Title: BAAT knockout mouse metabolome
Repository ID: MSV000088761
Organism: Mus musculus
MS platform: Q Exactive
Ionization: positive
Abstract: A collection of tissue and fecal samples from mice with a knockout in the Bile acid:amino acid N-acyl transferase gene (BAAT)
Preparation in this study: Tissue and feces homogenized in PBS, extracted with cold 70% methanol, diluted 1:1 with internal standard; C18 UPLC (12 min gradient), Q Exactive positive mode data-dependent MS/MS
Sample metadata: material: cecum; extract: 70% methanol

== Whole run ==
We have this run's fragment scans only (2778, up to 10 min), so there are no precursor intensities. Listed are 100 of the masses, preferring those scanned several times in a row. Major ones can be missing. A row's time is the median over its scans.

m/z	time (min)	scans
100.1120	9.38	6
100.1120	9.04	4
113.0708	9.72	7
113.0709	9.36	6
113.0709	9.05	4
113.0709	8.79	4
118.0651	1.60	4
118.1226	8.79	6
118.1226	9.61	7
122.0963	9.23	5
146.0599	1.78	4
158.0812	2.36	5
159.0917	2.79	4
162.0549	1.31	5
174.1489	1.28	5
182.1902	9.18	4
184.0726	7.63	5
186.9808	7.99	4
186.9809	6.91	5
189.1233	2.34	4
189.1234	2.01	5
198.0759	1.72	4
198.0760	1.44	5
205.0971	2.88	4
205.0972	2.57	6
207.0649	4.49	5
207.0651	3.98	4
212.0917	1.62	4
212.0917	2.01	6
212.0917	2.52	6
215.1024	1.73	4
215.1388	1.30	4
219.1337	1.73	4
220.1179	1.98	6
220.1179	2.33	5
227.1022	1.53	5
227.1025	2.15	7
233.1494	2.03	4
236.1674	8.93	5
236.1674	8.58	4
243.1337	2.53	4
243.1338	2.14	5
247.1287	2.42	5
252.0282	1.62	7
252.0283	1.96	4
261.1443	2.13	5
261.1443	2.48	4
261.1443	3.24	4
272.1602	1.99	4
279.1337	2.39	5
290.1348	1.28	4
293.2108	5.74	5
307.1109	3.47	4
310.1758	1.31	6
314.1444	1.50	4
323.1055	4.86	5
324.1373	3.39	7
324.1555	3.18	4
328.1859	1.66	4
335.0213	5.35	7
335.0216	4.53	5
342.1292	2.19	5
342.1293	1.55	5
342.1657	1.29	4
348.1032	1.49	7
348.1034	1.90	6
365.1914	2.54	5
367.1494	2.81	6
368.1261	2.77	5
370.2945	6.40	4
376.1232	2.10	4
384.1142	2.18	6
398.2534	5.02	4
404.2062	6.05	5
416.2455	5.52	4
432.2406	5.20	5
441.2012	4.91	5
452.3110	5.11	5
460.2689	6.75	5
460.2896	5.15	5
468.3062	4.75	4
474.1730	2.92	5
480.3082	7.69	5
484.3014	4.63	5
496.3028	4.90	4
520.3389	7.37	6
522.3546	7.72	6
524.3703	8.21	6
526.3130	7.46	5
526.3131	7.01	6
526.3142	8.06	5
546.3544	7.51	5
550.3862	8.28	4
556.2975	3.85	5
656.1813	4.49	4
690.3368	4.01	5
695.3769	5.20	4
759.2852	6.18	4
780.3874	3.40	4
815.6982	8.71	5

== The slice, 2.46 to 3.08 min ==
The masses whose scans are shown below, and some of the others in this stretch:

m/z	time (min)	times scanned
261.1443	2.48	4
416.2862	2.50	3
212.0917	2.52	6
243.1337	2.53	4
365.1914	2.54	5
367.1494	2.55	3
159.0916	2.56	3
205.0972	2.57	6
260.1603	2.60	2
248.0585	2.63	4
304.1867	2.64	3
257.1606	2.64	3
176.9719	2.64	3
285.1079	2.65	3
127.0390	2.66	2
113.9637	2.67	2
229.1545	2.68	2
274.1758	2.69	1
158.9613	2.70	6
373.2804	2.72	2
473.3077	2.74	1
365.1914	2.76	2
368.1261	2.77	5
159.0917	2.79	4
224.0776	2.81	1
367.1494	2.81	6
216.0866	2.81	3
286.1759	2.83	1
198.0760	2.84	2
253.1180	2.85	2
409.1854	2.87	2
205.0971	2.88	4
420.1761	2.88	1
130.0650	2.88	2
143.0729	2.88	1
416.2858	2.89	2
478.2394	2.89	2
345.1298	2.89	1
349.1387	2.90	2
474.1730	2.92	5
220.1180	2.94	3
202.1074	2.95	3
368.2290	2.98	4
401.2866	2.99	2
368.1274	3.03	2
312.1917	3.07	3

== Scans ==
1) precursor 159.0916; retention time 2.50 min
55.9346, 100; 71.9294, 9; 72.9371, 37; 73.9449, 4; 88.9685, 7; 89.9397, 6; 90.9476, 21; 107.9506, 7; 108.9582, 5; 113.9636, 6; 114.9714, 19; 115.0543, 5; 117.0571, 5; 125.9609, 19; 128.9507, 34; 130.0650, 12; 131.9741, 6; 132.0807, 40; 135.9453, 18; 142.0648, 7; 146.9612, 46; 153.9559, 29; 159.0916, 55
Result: Likely inorganic or metal-containing ion. Estimated probability 0.80.

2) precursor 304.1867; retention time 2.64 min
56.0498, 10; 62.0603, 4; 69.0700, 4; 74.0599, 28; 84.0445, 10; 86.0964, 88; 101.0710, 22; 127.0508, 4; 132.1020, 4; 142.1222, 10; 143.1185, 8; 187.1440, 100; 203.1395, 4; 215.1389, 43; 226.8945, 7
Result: [M+H]+ of C13H25N3O5; a weak lead is Thr-Ala-Ile, CCC(C)C(NC(=O)C(C)NC(=O)C(N)C(C)O)C(=O)O or something close to it. Estimated probability 0.51. Class: Polypeptides.
Peak formulas, by exact mass:
215.1389 C10H19N2O3+ (loss of C3H7NO2)
203.1395 C9H19N2O3+
187.1440 C9H19N2O2+
143.1185 C7H15N2O+
142.1222 C8H16NO+
132.1020 C6H14NO2+
127.0508 C5H7N2O2+
101.0710 C4H9N2O+
86.0964 C5H12N+
84.0445 C4H6NO+
74.0599 C3H8NO+
69.0700 C5H9+
62.0603 C2H8NO+
56.0498 C3H6N+

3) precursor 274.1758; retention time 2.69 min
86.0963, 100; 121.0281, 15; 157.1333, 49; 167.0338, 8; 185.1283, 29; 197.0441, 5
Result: C12H24N3O4+; most likely C12H23N3O4 as [M+H]+. No structure assigned. Estimated probability 0.97. Class: Polypeptides.
Peak formulas, by exact mass:
185.1283 C9H17N2O2+ (loss of C3H7NO2)
157.1333 C8H17N2O+
121.0281 C7H5O2+
86.0963 C5H12N+
Ranked candidates for C12H23N3O4 [M+H]+:
Ile-Ala-Ala, CCC(C)C(N)C(=O)NC(C)C(=O)NC(C)C(=O)O, p=0.13
Leu-Ala-Ala, CC(C)CC(N)C(=O)NC(C)C(=O)NC(C)C(=O)O, p=0.07
Ala-Ile-Ala, CCC(C)C(NC(=O)C(C)N)C(=O)NC(C)C(=O)O, p=0.05
Ala-Leu-Ala, CC(C)CC(NC(=O)C(C)N)C(=O)NC(C)C(=O)O, p=0.03
other, p=0.72

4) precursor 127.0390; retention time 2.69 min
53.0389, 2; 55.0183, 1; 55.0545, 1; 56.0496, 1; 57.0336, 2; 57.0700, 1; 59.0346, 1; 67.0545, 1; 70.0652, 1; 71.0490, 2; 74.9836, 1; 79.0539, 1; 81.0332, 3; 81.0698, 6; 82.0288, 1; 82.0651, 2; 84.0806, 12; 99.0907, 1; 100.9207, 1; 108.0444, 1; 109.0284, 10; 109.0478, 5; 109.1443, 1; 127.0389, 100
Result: Losses from the precursor: H2O to 109.0284, CH2O2 to 81.0332, C2H2O3 to 53.0389. Small ions: 109.0284 C6H5O2+, 82.0288 C4H4NO+, 81.0332 C5H5O+, 79.0539 C6H7+, 71.0490 C4H7O+, 67.0545 C5H7+, 57.0336 C3H5O+, 55.0545 C4H7+, 55.0183 C3H3O+, 53.0389 C4H5+.

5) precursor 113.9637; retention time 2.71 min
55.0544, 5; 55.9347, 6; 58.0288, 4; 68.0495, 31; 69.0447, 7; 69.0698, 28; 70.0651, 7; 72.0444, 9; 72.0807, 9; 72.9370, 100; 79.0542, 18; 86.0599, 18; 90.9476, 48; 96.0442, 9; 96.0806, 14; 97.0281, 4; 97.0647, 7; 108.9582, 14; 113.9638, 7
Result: Reads as iron adduct ion (FeC2H4NO+). Estimated probability 0.97.

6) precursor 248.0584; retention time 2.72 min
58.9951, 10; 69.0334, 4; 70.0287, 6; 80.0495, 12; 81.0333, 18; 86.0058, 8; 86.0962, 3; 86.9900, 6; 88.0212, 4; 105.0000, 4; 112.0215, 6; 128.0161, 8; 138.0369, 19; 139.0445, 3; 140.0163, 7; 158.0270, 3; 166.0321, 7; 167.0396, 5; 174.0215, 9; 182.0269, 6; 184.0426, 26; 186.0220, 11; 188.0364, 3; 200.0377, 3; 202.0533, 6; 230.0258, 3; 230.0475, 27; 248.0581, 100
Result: C9H14NO5S+; most likely C9H13NO5S as [M+H]+. No structure assigned. Estimated probability 0.74.
Peak formulas, by exact mass:
248.0581 precursor
230.0475 C9H12NO4S+ (loss of H2O)
202.0533 C8H12NO3S+ (loss of CH2O2)
200.0377 C8H10NO3S+ (loss of CH4O2)
188.0364 C7H10NO3S+ (loss of C2H4O2)
186.0220 C7H8NO3S+ (loss of C2H6O2)
184.0426 C8H10NO2S+ (loss of CH2O2 + H2O)
182.0269 C8H8NO2S+
174.0215 C6H8NO3S+ (loss of C3H6O2)
167.0396 C8H9NOS+•
166.0321 C8H8NOS+
158.0270 C6H8NO2S+ (loss of C3H6O3)
140.0163 C6H6NOS+
139.0445 C7H9NS+•
138.0369 C7H8NS+
128.0161 C5H6NOS+
112.0215 C5H6NS+
105.0000 C3H5O2S+
88.0212 C3H6NS+
86.9900 C3H3OS+
86.0962 C5H12N+
86.0058 C3H4NS+
81.0333 C5H5O+
80.0495 C5H6N+
70.0287 C3H4NO+
69.0334 C4H5O+
58.9951 C2H3S+

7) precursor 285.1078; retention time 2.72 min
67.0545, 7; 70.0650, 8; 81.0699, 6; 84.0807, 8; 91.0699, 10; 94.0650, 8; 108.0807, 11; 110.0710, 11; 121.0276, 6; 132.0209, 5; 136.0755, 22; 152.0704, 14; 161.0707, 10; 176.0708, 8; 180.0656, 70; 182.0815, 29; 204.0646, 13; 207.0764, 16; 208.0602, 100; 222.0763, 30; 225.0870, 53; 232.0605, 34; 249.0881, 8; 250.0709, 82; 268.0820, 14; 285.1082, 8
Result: The ion is C12H17N2O6+. Estimated probability 0.99.
Peak formulas, by exact mass:
285.1082 precursor
268.0820 C12H14NO6+ (loss of NH3)
250.0709 C12H12NO5+ (loss of H2O + NH3)
232.0605 C12H10NO4+ (loss of 2 H2O + NH3)
225.0870 C10H13N2O4+ (loss of C2H4O2)
222.0763 C11H12NO4+ (loss of CH5NO2)
208.0602 C10H10NO4+ (loss of C2H7NO2)
207.0764 C10H11N2O3+ (loss of C2H6O3)
204.0646 C11H10NO3+
182.0815 C9H12NO3+
180.0656 C9H10NO3+
176.0708 C10H10NO2+
161.0707 C9H9N2O+
152.0704 C8H10NO2+
136.0755 C8H10NO+
121.0276 C7H5O2+
108.0807 C7H10N+
94.0650 C6H8N+
84.0807 C5H10N+
81.0699 C6H9+
70.0650 C4H8N+
67.0545 C5H7+

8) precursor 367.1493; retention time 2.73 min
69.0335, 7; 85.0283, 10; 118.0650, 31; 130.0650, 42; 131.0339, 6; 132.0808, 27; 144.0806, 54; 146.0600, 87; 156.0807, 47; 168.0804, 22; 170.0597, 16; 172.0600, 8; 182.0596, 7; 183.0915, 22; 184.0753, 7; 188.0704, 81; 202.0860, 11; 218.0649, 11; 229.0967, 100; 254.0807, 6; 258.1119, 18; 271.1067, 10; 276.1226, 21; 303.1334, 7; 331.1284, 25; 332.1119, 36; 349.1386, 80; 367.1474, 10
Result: C17H22N2O7, [M+H]+: 1-beta-D-Glucopyranosyl-L-tryptophan or an isomer (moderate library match). OCC1OC(n2cc(CC(N)C(=O)O)c3ccccc32)C(O)C(O)C1O. Class: Nucleosides, nucleotides, and analogues > Nucleoside and nucleotide analogues.
Peak formulas, by exact mass:
367.1474 precursor
332.1119 C17H18NO6+ (loss of H2O + NH3)
303.1334 C16H19N2O4+ (loss of CH2O2 + H2O)
276.1226 C15H18NO4+ (loss of C2H5NO3)
258.1119 C15H16NO3+
229.0967 C13H13N2O2+
218.0649 C8H12NO6+
202.0860 C12H12NO2+
188.0704 C11H10NO2+
184.0753 C12H10NO+
183.0915 C12H11N2+
182.0596 C12H8NO+
172.0600 C7H10NO4+
170.0597 C11H8NO+
168.0804 C12H10N+
156.0807 C11H10N+
146.0600 C9H8NO+
144.0806 C10H10N+
132.0808 C9H10N+
130.0650 C9H8N+
118.0650 C8H8N+
85.0283 C4H5O2+

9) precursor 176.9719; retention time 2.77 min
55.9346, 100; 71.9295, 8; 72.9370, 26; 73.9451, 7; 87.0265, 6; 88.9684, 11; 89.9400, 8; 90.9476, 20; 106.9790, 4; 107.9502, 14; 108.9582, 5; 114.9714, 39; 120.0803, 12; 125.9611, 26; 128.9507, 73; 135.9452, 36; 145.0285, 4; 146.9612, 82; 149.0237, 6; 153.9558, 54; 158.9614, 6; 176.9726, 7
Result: Likely inorganic or metal-containing ion. Estimated probability 0.80.

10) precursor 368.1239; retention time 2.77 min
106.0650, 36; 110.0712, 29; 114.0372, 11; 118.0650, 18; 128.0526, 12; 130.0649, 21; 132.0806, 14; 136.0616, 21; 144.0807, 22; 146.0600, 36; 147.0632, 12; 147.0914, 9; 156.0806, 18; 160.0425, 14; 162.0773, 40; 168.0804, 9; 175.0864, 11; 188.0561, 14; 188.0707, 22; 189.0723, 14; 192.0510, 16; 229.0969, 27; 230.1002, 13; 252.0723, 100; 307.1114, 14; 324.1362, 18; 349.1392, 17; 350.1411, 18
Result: Small ions: 162.0773 C7H8N5+, 156.0806 C11H10N+, 147.0914 C9H11N2+, 144.0807 C10H10N+, 136.0616 C5H6N5+, 132.0806 C9H10N+, 130.0649 C9H8N+, 118.0650 C8H8N+, 110.0712 C5H8N3+, 106.0650 C7H8N+. Often a marker: 136.0616 (protonated adenine), 130.0649 (indole methylene), 110.0712 (histidine immonium); isomers are possible.

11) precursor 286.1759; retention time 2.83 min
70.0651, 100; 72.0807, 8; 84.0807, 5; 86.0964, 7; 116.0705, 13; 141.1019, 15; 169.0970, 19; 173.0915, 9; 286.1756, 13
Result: [M+H]+ of C13H23N3O4; a weak lead is Ala-Pro-Val, CC(N)C(=O)N1CCCC1C(=O)NC(C(=O)O)C(C)C or something close to it. Estimated probability 0.60.
Peak formulas, by exact mass:
286.1756 precursor
173.0915 C7H13N2O3+
169.0970 C8H13N2O2+
141.1019 C7H13N2O+
116.0705 C5H10NO2+
86.0964 C5H12N+
84.0807 C5H10N+
72.0807 C4H10N+
70.0651 C4H8N+

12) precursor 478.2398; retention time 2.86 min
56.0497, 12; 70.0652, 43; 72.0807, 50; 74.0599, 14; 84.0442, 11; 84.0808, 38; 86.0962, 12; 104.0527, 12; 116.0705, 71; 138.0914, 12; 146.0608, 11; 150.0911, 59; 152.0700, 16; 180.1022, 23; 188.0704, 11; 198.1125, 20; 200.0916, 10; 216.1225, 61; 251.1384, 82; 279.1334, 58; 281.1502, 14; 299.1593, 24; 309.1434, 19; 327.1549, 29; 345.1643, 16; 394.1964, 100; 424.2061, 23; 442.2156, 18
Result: Small ions: 152.0700 C8H10NO2+, 150.0911 C9H12NO+, 138.0914 C8H12NO+, 116.0705 C5H10NO2+, 86.0962 C5H12N+, 84.0808 C5H10N+, 84.0442 C4H6NO+, 74.0599 C3H8NO+, 72.0807 C4H10N+, 70.0652 C4H8N+, 56.0497 C3H6N+. Often a marker: 84.0808 (lysine or pipecolate immonium), 70.0652 (proline immonium); isomers are possible.

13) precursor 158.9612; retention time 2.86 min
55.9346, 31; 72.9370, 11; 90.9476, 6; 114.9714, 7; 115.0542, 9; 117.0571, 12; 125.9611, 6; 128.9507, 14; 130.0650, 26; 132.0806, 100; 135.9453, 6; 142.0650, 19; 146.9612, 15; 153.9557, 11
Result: Likely inorganic or metal-containing ion. A better scan would help confirm this. Estimated probability 0.78.

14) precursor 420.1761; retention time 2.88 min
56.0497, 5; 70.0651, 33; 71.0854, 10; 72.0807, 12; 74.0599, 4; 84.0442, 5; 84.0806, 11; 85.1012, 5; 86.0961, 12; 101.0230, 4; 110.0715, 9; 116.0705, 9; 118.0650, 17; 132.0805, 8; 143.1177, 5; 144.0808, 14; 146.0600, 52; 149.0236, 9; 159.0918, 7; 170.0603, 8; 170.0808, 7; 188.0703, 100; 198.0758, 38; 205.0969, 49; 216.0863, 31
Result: Ion formula probably C20H26N3O7+. Estimated probability 0.69. Class: Carboxylic acids and derivatives.
Peak formulas, by exact mass:
216.0863 C9H14NO5+
205.0969 C11H13N2O2+
198.0758 C9H12NO4+
188.0703 C11H10NO2+
170.0808 C8H12NO3+
170.0603 C11H8NO+
159.0918 C10H11N2+
149.0236 C8H5O3+
146.0600 C9H8NO+
144.0808 C10H10N+
143.1177 C7H15N2O+
132.0805 C9H10N+
118.0650 C8H8N+
116.0705 C5H10NO2+
110.0715 C5H8N3+
101.0230 C4H5O3+
86.0961 C5H12N+
85.1012 C6H13+
84.0806 C5H10N+
84.0442 C4H6NO+
74.0599 C3H8NO+
72.0807 C4H10N+
71.0854 C5H11+
70.0651 C4H8N+
56.0497 C3H6N+

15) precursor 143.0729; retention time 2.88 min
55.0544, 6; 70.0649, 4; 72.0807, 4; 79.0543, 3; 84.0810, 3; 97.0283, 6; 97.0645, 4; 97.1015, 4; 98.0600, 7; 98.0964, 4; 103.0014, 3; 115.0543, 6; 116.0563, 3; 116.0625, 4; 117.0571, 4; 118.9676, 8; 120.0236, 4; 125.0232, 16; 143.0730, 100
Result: Losses from the precursor: HCN to 116.0625. Small ions: 115.0543 C9H7+.

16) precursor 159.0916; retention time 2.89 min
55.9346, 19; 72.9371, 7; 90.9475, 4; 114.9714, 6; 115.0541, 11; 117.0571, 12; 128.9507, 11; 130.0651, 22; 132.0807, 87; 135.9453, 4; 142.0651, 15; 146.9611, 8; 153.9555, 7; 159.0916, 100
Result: The ion is C10H11N2+. A better scan would help confirm this. Estimated probability 0.94.
Peak formulas, by exact mass:
159.0916 precursor
142.0651 C10H8N+ (loss of NH3)
132.0807 C9H10N+ (loss of HCN)
130.0651 C9H8N+ (loss of CH3N)
117.0571 C8H7N+•
115.0541 C9H7+ (loss of CH4N2)

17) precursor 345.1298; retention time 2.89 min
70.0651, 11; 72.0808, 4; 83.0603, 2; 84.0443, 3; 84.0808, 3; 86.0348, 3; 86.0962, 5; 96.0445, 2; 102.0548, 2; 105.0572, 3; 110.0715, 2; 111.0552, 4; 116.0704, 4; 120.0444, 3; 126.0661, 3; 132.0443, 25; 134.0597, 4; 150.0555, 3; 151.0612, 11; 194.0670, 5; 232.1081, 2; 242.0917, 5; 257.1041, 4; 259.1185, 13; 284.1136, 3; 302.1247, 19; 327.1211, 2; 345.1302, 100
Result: Losses from the precursor: HNCO to 302.1247. Candidate ion formulas, none certain: C15H17N6O4+ 0.64; C15H25N2O3S2+ 0.24. If right, neutral C15H16N6O4, [M+H]+. If C15H17N6O4+: fragments: 302.1247 C14H16N5O3+, 284.1136 C14H14N5O2+, 259.1185 C13H15N4O2+, 242.0917 C13H12N3O2+, 232.1081 C12H14N3O2+, 194.0670 C7H8N5O2+, 151.0612 C6H7N4O+, 150.0555 C8H8NO2+, 134.0597 C8H8NO+, 132.0443 C8H6NO+, 126.0661 C5H8N3O+, 120.0444 C7H6NO+, 116.0704 C5H10NO2+, 111.0552 C5H7N2O+, 110.0715 C5H8N3+, 102.0548 C4H8NO2+, 96.0445 C5H6NO+, 86.0962 C5H12N+, 84.0808 C5H10N+, 84.0443 C4H6NO+, 83.0603 C4H7N2+, 72.0808 C4H10N+, 70.0651 C4H8N+.

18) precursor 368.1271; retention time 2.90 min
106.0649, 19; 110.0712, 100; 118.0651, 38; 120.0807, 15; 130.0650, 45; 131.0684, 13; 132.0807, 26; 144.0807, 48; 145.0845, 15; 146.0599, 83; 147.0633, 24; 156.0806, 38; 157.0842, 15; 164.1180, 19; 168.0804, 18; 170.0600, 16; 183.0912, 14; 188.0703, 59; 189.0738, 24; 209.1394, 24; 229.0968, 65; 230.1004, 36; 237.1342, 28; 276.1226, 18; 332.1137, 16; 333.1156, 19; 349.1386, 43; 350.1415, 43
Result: C16H22N3O5S+; most likely C16H21N3O5S as [M+H]+. No structure assigned. A better scan would help confirm this. Estimated probability 0.73.
Peak formulas, by exact mass:
276.1226 C15H18NO4+ (loss of CH4N2OS)
230.1004 C14H16NS+
229.0968 C13H13N2O2+
188.0703 C11H10NO2+
183.0912 C12H11N2+
164.1180 C9H14N3+
156.0806 C11H10N+
146.0599 C9H8NO+
144.0807 C10H10N+
132.0807 C9H10N+
130.0650 C9H8N+
120.0807 C8H10N+
118.0651 C8H8N+
110.0712 C5H8N3+
106.0649 C7H8N+
Ranked candidates for C16H21N3O5S [M+H]+:
CC1(C)SC(C(NC(=O)C(N)c2ccccc2)C(=O)O)NC1C(=O)O, p=0.42
other, p=0.58

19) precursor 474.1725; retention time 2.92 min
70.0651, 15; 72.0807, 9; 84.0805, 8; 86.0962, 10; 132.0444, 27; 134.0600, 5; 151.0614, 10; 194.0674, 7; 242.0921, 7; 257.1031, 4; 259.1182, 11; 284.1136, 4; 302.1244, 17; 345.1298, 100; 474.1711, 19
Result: [M+H]+ of C20H23N7O7, probably Folinic acid, Nc1nc(=O)c2c([nH]1)NCC(CNc1ccc(C(=O)NC(CCC(=O)O)C(=O)O)cc1)N2C=O. Estimated probability 0.70.
Peak formulas, by exact mass:
474.1711 precursor
345.1298 C15H17N6O4+
302.1244 C14H16N5O3+
257.1031 C13H13N4O2+
242.0921 C13H12N3O2+
194.0674 C7H8N5O2+ (*C1CNc2[nH]c(N)nc(=O)c2N1C=O)
151.0614 C6H7N4O+
134.0600 C8H8NO+
132.0444 C8H6NO+
86.0962 C5H12N+
84.0805 C5H10N+
72.0807 C4H10N+
70.0651 C4H8N+
Ranked candidates for C20H23N7O7 [M+H]+:
Folinic acid, Nc1nc(=O)c2c([nH]1)NCC(CNc1ccc(C(=O)NC(CCC(=O)O)C(=O)O)cc1)N2C=O, p=0.70
other, p=0.30

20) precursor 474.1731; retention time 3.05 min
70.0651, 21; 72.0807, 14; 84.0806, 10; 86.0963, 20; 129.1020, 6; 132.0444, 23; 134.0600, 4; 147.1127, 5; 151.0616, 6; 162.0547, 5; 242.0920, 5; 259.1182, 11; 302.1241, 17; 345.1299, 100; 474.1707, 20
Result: [M+H]+ of C20H23N7O7; best candidate, uncertain: Folinic acid, Nc1nc(=O)c2c([nH]1)NCC(CNc1ccc(C(=O)NC(CCC(=O)O)C(=O)O)cc1)N2C=O. Estimated probability 0.69.
Peak formulas, by exact mass:
474.1707 precursor
345.1299 C15H17N6O4+
242.0920 C13H12N3O2+
162.0547 C9H8NO2+
151.0616 C6H7N4O+
147.1127 C6H15N2O2+
134.0600 C8H8NO+
132.0444 C8H6NO+
129.1020 C6H13N2O+
86.0963 C5H12N+
84.0806 C5H10N+
72.0807 C4H10N+
70.0651 C4H8N+
Ranked candidates for C20H23N7O7 [M+H]+:
Folinic acid, Nc1nc(=O)c2c([nH]1)NCC(CNc1ccc(C(=O)NC(CCC(=O)O)C(=O)O)cc1)N2C=O, p=0.69
other, p=0.31

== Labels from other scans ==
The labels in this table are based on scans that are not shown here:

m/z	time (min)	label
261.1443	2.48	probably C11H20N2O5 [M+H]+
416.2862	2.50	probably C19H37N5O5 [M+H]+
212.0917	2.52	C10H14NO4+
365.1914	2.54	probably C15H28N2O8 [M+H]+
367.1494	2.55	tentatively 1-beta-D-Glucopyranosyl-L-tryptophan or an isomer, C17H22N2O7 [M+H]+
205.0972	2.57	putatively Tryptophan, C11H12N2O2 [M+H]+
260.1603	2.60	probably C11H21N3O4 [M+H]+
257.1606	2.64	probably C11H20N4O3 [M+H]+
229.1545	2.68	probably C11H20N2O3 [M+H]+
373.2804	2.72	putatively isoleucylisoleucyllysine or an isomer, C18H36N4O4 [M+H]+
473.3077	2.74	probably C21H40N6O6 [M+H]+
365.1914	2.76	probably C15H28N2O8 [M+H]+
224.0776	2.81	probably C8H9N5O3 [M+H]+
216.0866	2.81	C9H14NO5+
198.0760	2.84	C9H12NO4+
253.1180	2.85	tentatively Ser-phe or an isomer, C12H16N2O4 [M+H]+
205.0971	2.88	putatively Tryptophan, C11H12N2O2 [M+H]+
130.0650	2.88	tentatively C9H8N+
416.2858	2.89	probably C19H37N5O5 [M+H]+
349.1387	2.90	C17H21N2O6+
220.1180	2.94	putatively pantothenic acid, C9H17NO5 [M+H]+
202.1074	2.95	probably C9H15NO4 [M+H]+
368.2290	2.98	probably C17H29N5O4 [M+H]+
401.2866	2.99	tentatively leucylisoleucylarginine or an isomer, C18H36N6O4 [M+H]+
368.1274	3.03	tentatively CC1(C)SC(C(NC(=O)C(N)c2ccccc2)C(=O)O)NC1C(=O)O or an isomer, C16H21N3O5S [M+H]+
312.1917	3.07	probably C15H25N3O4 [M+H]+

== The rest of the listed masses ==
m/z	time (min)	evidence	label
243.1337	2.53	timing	probably [M+H-H2O]+ of the molecule that gives 261.1443 (C11H20N2O5)
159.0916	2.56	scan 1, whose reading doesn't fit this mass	unassigned
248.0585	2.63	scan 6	probably C9H13NO5S [M+H]+
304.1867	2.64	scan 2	tentatively Thr-Ala-Ile or an isomer, C13H25N3O5 [M+H]+
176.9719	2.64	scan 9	probably an inorganic or metal-containing ion
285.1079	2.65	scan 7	C12H17N2O6+
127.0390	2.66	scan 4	unassigned
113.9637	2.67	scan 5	probably an iron adduct ion
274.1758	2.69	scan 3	probably C12H23N3O4 [M+H]+
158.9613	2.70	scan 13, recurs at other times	probably an inorganic or metal-containing ion (perhaps background, or a peak's tail)
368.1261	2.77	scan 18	probably C16H21N3O5S [M+H]+
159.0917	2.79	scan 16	probably C10H11N2+
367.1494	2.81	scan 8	tentatively 1-beta-D-Glucopyranosyl-L-tryptophan or an isomer, C17H22N2O7 [M+H]+
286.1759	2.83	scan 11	tentatively Ala-Pro-Val or an isomer, C13H23N3O4 [M+H]+
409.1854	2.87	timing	probably [2M+H]+ of the molecule that gives 205.0971 (putatively Tryptophan)
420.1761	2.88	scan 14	tentatively C20H26N3O7+
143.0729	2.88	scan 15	unassigned
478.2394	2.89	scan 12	unassigned
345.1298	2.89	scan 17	unassigned
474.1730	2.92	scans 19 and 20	likely Folinic acid, C20H23N7O7 [M+H]+

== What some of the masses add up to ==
- At 2.48 min, 2 masses probably come from one molecule, C11H20N2O5: 261.1443 [M+H]+ and 243.1337 [M+H-H2O]+.
- At 2.88 min, 2 masses probably come from one molecule, putatively Tryptophan (C11H12N2O2): 205.0971 [M+H]+ and 409.1854 [2M+H]+.